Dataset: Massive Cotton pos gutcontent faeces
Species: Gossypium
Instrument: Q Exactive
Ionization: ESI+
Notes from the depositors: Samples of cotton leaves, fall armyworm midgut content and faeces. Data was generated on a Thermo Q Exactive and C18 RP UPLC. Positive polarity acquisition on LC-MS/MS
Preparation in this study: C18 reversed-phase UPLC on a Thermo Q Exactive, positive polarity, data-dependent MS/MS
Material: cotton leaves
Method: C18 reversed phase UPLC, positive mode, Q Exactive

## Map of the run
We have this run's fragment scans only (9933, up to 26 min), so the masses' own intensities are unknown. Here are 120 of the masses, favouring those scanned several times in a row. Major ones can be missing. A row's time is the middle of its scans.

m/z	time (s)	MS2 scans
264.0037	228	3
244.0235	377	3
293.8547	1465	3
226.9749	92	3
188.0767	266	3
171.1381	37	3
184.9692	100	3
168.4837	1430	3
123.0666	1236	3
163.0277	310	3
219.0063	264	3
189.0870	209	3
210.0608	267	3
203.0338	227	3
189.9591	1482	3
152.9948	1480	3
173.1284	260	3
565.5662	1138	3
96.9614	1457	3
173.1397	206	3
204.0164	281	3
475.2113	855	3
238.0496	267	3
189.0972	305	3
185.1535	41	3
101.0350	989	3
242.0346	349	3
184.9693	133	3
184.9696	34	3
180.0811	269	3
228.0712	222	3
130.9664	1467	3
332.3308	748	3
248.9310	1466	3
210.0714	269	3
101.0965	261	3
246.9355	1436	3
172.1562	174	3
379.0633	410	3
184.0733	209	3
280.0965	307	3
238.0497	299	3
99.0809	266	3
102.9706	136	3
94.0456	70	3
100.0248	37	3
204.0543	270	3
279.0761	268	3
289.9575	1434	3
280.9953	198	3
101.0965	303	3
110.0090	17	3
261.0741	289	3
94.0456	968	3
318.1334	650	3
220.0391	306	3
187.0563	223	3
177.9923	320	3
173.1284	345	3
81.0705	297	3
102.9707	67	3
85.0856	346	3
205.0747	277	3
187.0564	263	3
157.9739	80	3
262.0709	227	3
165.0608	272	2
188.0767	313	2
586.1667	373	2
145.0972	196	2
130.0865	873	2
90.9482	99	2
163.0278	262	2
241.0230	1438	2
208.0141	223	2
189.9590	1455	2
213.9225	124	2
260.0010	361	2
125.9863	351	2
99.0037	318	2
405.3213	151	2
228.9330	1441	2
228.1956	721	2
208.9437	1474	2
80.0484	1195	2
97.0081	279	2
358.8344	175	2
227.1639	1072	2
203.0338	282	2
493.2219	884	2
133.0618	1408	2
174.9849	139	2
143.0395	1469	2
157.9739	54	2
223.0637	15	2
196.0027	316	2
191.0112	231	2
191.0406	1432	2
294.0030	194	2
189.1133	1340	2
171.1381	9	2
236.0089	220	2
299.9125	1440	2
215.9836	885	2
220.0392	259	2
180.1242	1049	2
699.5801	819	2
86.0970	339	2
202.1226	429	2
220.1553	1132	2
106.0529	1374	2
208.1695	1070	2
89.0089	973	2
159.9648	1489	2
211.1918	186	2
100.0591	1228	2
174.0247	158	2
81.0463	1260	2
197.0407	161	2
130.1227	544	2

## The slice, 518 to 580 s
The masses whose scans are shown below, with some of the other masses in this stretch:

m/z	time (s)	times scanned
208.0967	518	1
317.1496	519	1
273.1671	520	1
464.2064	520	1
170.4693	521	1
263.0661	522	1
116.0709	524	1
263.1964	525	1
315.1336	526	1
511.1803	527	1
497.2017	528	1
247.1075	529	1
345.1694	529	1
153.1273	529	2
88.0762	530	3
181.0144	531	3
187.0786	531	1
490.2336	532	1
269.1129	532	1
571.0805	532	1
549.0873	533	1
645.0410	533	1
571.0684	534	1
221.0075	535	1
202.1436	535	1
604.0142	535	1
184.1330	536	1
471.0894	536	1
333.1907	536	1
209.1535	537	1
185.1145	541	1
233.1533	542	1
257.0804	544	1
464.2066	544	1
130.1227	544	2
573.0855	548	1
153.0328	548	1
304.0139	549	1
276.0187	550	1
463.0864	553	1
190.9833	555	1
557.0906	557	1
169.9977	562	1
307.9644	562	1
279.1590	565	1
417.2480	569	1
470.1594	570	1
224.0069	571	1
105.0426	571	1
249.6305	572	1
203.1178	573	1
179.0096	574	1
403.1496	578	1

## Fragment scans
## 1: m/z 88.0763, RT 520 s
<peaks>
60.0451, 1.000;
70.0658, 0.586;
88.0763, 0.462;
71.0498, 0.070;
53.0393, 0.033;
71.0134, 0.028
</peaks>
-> C4H10NO+; most likely C4H9NO as [M+H]+. No structure assigned. Estimated probability 0.91.
Ranked candidates for C4H9NO [M+H]+:
  N-ethylacetamide, CCNC(C)=O: 43%
  3-methylazetidin-2-ol, CC1CNC1O: 6%
  1-methylazetidin-2-ol, CN1CCC1O: 6%
  2-methylazetidin-2-ol, CC1(O)CCN1: 4%
  other: 41%
Annotated peaks:
  60.0451: C2H6NO+ (C2H4 lost)
  70.0658: C4H8N+ (H2O lost)
  71.0498: C4H7O+ (NH3 lost)
  88.0763: C4H10NO+ (precursor)

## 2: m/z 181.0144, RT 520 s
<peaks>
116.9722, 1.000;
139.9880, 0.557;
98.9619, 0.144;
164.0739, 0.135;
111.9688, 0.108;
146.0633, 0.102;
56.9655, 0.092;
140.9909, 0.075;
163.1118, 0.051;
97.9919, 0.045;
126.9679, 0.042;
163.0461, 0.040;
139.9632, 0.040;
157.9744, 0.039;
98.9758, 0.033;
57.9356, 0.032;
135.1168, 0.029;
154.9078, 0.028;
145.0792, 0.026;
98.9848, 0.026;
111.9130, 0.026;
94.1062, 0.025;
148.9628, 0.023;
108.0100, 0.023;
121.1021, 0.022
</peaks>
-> Likely inorganic or metal-containing ion. Estimated probability 0.80.

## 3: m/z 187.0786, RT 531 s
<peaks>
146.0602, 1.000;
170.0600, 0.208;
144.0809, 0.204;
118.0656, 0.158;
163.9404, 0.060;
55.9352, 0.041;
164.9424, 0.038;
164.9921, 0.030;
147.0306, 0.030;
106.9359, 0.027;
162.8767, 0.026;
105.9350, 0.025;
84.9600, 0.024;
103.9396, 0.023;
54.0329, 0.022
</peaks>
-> No annotation.

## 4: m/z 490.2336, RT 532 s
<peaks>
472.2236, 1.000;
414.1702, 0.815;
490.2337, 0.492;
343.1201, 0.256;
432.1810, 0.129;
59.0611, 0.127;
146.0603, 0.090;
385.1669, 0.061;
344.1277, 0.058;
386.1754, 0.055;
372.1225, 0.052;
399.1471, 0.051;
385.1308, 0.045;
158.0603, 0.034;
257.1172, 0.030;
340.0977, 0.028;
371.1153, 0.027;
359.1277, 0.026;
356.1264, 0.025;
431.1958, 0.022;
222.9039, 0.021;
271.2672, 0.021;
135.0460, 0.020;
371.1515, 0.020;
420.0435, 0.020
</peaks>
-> Ion formula probably C28H32N3O5+. Estimated probability 0.59.
Annotated peaks:
  59.0611: C2H7N2+
  146.0603: C9H8NO+
  386.1754: C25H24NO3+
  414.1702: C26H24NO4+ (C2H8N2O lost)
  432.1810: C26H26NO5+ (C2H6N2 lost)
  472.2236: C28H30N3O4+ (H2O lost)
  490.2337: C28H32N3O5+ (precursor)

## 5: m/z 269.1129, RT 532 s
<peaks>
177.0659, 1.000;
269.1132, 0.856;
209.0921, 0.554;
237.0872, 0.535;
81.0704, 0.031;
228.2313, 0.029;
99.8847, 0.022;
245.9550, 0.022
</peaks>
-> C12H17N2O5+; most likely C12H16N2O5 as [M+H]+. No structure assigned. Estimated probability 0.78.
Ranked candidates for C12H16N2O5 [M+H]+:
  COC(=O)C1CC(OC)CN1C(=O)c1cc(C)on1: 12%
  other: 88%
Annotated peaks:
  177.0659: C9H9N2O2+ (C3H8O3 lost)
  209.0921: C10H13N2O3+ (C2H4O2 lost)
  237.0872: C11H13N2O4+ (CH4O lost)
  269.1132: C12H17N2O5+ (precursor)

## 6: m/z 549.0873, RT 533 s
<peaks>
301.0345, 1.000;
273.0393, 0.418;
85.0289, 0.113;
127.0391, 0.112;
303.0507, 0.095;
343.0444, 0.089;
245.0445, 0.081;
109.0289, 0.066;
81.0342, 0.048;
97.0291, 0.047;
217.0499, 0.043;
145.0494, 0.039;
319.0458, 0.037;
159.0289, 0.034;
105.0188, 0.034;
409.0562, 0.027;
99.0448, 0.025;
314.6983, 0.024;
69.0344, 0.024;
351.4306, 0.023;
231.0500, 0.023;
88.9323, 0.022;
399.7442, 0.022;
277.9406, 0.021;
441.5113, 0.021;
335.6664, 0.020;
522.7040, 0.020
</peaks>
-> Composition C24H21O15+; not identified further. Estimated probability 0.97.
Annotated peaks:
  81.0342: C5H5O+
  85.0289: C4H5O2+
  97.0291: C5H5O2+
  109.0289: C6H5O2+
  127.0391: C6H7O3+
  217.0499: C12H9O4+
  245.0445: C13H9O5+
  301.0345: C15H9O7+
  303.0507: C15H11O7+

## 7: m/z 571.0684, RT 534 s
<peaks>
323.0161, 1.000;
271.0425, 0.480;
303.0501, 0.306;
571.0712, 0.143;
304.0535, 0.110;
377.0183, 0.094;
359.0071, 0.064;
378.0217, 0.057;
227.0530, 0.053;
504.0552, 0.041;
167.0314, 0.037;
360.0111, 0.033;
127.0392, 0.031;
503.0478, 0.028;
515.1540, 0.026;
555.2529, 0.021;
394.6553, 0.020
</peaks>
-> C24H20NaO15+; most likely C24H20O15 as [M+Na]+. No structure assigned.

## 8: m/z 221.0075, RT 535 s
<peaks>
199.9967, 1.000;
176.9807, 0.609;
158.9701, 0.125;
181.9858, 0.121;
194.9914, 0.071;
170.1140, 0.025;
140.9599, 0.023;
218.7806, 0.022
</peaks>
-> Likely inorganic or metal-containing ion. Estimated probability 0.80.

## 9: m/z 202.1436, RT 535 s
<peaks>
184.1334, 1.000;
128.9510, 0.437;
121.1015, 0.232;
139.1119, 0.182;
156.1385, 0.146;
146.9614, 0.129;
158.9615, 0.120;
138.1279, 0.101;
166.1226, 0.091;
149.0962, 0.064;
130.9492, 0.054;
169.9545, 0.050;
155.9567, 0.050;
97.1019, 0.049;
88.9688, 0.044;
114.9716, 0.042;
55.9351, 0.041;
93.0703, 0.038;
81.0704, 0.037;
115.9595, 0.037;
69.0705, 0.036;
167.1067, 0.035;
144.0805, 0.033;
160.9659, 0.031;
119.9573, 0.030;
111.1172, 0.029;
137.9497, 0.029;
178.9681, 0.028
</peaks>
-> C10H20NO3+; most likely C10H19NO3 as [M+H]+. No structure assigned. Estimated probability 0.97.
Ranked candidates for C10H19NO3 [M+H]+:
  10-amino-10-oxodecanoic acid, NC(=O)CCCCCCCCC(=O)O: 46%
  other: 54%
Annotated peaks:
  97.1019: C7H13+
  121.1015: C9H13+
  138.1279: C9H16N+ (CH2O2 + H2O lost)
  139.1119: C9H15O+ (CH5NO2 lost)
  149.0962: C10H13O+ (2 H2O + NH3 lost)
  156.1385: C9H18NO+ (CH2O2 lost)
  166.1226: C10H16NO+ (2 H2O lost)
  184.1334: C10H18NO2+ (H2O lost)

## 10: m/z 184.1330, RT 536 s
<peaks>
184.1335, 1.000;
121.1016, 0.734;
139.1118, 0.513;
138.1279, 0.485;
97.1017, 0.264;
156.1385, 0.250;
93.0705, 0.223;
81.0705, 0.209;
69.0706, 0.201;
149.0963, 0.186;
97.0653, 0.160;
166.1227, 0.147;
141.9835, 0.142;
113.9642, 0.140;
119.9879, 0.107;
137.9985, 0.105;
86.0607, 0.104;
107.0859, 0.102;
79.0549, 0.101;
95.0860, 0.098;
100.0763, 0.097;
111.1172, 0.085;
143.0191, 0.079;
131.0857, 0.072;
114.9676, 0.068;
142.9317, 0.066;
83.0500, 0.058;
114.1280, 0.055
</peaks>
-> Appears at about the same time as scan 9, and together they fit one molecule, C10H19NO3, as [M+H]+ there and [M+H-H2O]+ here. The ion is then C10H18NO2+.
Annotated peaks:
  69.0706: C5H9+
  79.0549: C6H7+
  81.0705: C6H9+
  83.0500: C5H7O+
  86.0607: C4H8NO+ (C6H10O lost)
  93.0705: C7H9+ (C3H9NO2 lost)
  95.0860: C7H11+ (C3H7NO2 lost)
  97.0653: C6H9O+ (C4H9NO lost)
  97.1017: C7H13+ (C3H5NO2 lost)
  100.0763: C5H10NO+ (C5H8O lost)
  107.0859: C8H11+ (C2H7NO2 lost)
  111.1172: C8H15+ (C2H3NO2 lost)
  114.1280: C7H16N+ (C3H2O2 lost)
  121.1016: C9H13+ (CH5NO2 lost)
  131.0857: C10H11+ (2 H2O + NH3 lost)
  138.1279: C9H16N+ (CH2O2 lost)
  139.1118: C9H15O+ (CH3NO lost)
  149.0963: C10H13O+ (H2O + NH3 lost)
  156.1385: C9H18NO+ (CO lost)
  166.1227: C10H16NO+ (H2O lost)
  184.1335: C10H18NO2+ (precursor)

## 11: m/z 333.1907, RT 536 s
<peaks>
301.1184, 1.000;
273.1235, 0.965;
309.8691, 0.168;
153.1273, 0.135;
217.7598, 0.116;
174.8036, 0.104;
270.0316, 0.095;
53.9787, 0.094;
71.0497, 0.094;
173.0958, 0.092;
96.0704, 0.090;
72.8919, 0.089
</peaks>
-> Neutral losses: C6H12O6 to 153.1273. By mass alone: 71.0497 C4H7O+.

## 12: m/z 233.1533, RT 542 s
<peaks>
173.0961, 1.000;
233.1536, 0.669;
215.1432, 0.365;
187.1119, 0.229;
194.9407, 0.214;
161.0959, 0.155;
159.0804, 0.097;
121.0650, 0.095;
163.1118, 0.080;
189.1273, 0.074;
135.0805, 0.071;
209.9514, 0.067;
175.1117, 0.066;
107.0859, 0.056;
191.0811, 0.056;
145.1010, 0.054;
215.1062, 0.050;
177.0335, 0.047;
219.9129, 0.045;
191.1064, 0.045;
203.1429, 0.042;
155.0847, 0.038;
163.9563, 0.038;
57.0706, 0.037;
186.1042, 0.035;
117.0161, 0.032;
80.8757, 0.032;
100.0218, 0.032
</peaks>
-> Composition C15H21O2+; not identified further. Estimated probability 1.00.
Annotated peaks:
  107.0859: C8H11+
  121.0650: C8H9O+
  135.0805: C9H11O+ (C6H10O lost)
  145.1010: C11H13+ (C4H8O2 lost)
  159.0804: C11H11O+ (C4H10O lost)
  161.0959: C11H13O+ (C4H8O lost)
  163.1118: C11H15O+ (C4H6O lost)
  173.0961: C12H13O+ (C3H8O lost)
  175.1117: C12H15O+ (C3H6O lost)
  187.1119: C13H15O+ (C2H6O lost)
  189.1273: C13H17O+ (C2H4O lost)
  191.1064: C12H15O2+ (C3H6 lost)
  203.1429: C14H19O+ (CH2O lost)
  215.1432: C15H19O+ (H2O lost)
  233.1536: C15H21O2+ (precursor)

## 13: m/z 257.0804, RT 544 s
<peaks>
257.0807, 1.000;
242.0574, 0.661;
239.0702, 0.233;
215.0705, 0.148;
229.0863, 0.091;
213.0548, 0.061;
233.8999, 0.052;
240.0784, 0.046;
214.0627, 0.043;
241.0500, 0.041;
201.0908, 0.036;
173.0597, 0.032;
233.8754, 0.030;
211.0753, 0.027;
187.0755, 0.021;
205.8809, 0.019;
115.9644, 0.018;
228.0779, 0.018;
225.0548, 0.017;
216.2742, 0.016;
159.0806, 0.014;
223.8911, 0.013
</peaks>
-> C15H13O4+; most likely C15H12O4 as [M+H]+. No structure assigned. Estimated probability 0.74.
Annotated peaks:
  173.0597: C11H9O2+ (C4H4O2 lost)
  211.0753: C14H11O2+ (CH2O2 lost)
  213.0548: C13H9O3+ (C2H4O lost)
  215.0705: C13H11O3+ (C2H2O lost)
  229.0863: C14H13O3+ (CO lost)
  241.0500: C14H9O4+ (CH4 lost)
  242.0574: C14H10O4+•
  257.0807: C15H13O4+ (precursor)

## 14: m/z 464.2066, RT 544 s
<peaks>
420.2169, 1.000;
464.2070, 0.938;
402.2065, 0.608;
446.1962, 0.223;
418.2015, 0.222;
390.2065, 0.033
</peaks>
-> Ion formula probably C27H30NO6+.

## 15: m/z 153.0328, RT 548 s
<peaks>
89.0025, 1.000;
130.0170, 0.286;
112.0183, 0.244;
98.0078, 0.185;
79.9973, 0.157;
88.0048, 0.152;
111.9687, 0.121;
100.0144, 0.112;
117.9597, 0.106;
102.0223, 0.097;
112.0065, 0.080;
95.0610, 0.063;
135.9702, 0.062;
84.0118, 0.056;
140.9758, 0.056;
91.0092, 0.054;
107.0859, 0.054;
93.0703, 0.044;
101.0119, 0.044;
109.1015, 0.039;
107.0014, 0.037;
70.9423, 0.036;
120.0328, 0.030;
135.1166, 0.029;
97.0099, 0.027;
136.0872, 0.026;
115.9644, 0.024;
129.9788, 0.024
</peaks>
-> Not annotated.

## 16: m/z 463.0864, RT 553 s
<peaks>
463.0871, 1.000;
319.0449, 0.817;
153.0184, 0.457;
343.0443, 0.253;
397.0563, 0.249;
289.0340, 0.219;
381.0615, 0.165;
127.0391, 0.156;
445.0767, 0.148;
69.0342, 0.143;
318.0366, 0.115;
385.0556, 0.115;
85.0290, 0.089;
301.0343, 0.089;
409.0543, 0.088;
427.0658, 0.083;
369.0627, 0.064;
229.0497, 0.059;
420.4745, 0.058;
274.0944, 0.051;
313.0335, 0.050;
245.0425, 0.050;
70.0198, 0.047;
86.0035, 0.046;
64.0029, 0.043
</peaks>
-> Composition C21H19O12+; not identified further. Estimated probability 1.00.
Annotated peaks:
  69.0342: C4H5O+
  85.0290: C4H5O2+
  127.0391: C6H7O3+
  153.0184: C7H5O4+
  229.0497: C13H9O4+
  301.0343: C15H9O7+
  369.0627: C19H13O8+ (C2H6O4 lost)
  381.0615: C20H13O8+
  385.0556: C19H13O9+ (C2H6O3 lost)
  397.0563: C20H13O9+
  445.0767: C21H17O11+ (H2O lost)
  463.0871: C21H19O12+ (precursor)

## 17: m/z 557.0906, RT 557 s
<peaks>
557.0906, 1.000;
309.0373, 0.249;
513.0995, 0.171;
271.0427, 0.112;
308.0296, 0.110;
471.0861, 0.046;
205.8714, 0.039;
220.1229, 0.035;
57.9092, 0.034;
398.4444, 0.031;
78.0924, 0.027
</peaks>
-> C24H22NaO14+; most likely C24H22O14 as [M+Na]+. No structure assigned. Estimated probability 0.96. Likely class: Flavonoids.
Ranked candidates for C24H22O14 [M+Na]+:
  UNII-Y21Y84KXUM, O=C(O)CC(=O)OCC1OC(Oc2c(-c3ccc(O)cc3)oc3cc(O)cc(O)c3c2=O)C(O)C(O)C1O: 49%
  O=C(O)CC(=O)OC1C(O)C(CO)OC(Oc2c(-c3ccc(O)cc3)oc3cc(O)cc(O)c3c2=O)C1O: 13%
  O=C(O)CC(=O)OC1C(CO)OC(Oc2c(-c3ccc(O)cc3)oc3cc(O)cc(O)c3c2=O)C(O)C1O: 11%
  other: 27%
Annotated peaks:
  271.0427: C9H12NaO8+
  308.0296: C15H9NaO6+•
  309.0373: C15H10NaO6+
  557.0906: C24H22NaO14+ (precursor)

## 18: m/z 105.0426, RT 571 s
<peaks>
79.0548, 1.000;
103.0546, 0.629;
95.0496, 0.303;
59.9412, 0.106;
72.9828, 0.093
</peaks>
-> Unknown.

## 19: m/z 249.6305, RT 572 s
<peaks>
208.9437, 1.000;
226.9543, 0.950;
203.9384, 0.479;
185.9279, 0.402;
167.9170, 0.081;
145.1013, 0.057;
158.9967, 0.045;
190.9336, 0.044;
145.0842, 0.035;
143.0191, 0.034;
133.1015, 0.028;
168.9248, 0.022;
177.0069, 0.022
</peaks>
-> Likely inorganic or metal-containing ion. Estimated probability 0.65.

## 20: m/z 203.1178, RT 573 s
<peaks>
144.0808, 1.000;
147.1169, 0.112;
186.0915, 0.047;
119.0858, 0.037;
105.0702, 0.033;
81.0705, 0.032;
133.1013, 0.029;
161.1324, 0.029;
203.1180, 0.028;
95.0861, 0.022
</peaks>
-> C12H15N2O+; most likely C12H14N2O as [M+H]+. No structure assigned. Estimated probability 0.94. Likely class: Indoles and derivatives.
Ranked candidates for C12H14N2O [M+H]+:
  N-Acetyltryptamine, CC(=O)NCCc1c[nH]c2ccccc12: 19%
  other: 81%
Annotated peaks:
  144.0808: C10H10N+ (C2H5NO lost)
  147.1169: C11H15+ (CN2O lost)
  186.0915: C12H12NO+ (NH3 lost)
  203.1180: C12H15N2O+ (precursor)

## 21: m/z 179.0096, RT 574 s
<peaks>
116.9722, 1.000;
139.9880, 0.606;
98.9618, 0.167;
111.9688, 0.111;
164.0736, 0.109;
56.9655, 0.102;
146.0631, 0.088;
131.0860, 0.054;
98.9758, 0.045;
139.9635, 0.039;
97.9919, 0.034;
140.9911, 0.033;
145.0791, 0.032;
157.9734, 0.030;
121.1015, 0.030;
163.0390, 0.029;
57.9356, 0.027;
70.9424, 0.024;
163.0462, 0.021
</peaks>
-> Likely inorganic or metal-containing ion. Estimated probability 0.80.

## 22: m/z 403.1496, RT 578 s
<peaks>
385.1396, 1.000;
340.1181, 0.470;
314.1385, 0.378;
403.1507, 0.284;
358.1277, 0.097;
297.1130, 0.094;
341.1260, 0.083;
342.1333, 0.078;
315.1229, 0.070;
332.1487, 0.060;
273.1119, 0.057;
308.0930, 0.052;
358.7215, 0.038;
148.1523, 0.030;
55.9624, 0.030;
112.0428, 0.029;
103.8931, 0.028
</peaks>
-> Formula C21H23FN2O3S ([M+H]+), rings plus double bonds: 11. No structure assigned.
Annotated peaks:
  273.1119: C17H18FS+
  297.1130: C19H18FS+
  314.1385: C19H21FNS+ (C2H3NO3 lost)
  315.1229: C19H20FOS+ (C2H4N2O2 lost)
  332.1487: C19H23FNOS+ (C2HNO2 lost)
  340.1181: C20H19FNOS+ (CH5NO2 lost)
  342.1333: C20H21FNOS+ (CH3NO2 lost)
  358.1277: C20H21FNO2S+ (CH3NO lost)
  385.1396: C21H22FN2O2S+ (H2O lost)
  403.1507: C21H24FN2O3S+ (precursor)

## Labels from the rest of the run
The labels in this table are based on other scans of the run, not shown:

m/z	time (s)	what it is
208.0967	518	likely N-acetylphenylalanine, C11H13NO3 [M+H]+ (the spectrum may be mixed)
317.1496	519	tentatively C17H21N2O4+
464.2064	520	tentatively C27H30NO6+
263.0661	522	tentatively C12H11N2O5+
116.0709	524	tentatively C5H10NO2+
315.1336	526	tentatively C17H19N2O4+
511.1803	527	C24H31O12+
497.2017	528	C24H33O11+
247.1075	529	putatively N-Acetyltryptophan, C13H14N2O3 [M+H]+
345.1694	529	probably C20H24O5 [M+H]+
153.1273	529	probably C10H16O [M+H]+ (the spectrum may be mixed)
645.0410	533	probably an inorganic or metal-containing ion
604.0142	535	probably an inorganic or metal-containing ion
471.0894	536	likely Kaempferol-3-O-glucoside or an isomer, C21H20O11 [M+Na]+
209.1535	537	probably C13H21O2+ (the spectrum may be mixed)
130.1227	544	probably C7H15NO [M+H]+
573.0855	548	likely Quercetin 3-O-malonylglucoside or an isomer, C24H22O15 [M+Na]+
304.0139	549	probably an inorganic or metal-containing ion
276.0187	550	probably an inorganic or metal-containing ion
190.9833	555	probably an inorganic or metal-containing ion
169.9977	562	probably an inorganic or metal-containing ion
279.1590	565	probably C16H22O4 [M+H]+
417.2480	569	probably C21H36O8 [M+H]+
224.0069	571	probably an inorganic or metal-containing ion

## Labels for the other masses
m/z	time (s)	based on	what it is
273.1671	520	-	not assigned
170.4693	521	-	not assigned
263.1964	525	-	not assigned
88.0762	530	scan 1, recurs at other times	probably C4H9NO [M+H]+ (perhaps background, or a peak's tail)
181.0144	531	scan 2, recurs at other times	probably an inorganic or metal-containing ion (perhaps background, or a peak's tail)
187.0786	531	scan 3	not assigned
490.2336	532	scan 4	tentatively C28H32N3O5+
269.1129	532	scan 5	probably C12H16N2O5 [M+H]+
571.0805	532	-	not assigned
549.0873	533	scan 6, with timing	probably [M+H]+ of the molecule that gives 571.0684 (C24H20O15)
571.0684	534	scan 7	probably C24H20O15 [M+Na]+
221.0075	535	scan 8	probably an inorganic or metal-containing ion
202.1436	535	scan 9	probably C10H19NO3 [M+H]+
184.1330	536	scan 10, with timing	probably [M+H-H2O]+ of the molecule that gives 202.1436 (C10H19NO3)
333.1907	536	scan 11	not assigned
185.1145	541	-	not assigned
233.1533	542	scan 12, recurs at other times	C15H21O2+ (perhaps background, or a peak's tail)
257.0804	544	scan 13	probably C15H12O4 [M+H]+
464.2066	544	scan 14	tentatively C27H30NO6+
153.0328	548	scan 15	not assigned
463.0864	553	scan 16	C21H19O12+
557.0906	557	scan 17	probably C24H22O14 [M+Na]+
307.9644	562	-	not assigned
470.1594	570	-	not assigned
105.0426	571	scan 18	not assigned
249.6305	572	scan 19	probably an inorganic or metal-containing ion
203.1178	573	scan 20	probably C12H14N2O [M+H]+
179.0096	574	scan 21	probably an inorganic or metal-containing ion
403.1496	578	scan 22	probably C21H23FN2O3S [M+H]+

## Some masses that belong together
- At 534 s, 2 masses probably come from one molecule, C24H20O15: 571.0684 [M+Na]+ and 549.0873 [M+H]+.
- At 535 s, 2 masses probably come from one molecule, C10H19NO3: 202.1436 [M+H]+ and 184.1330 [M+H-H2O]+.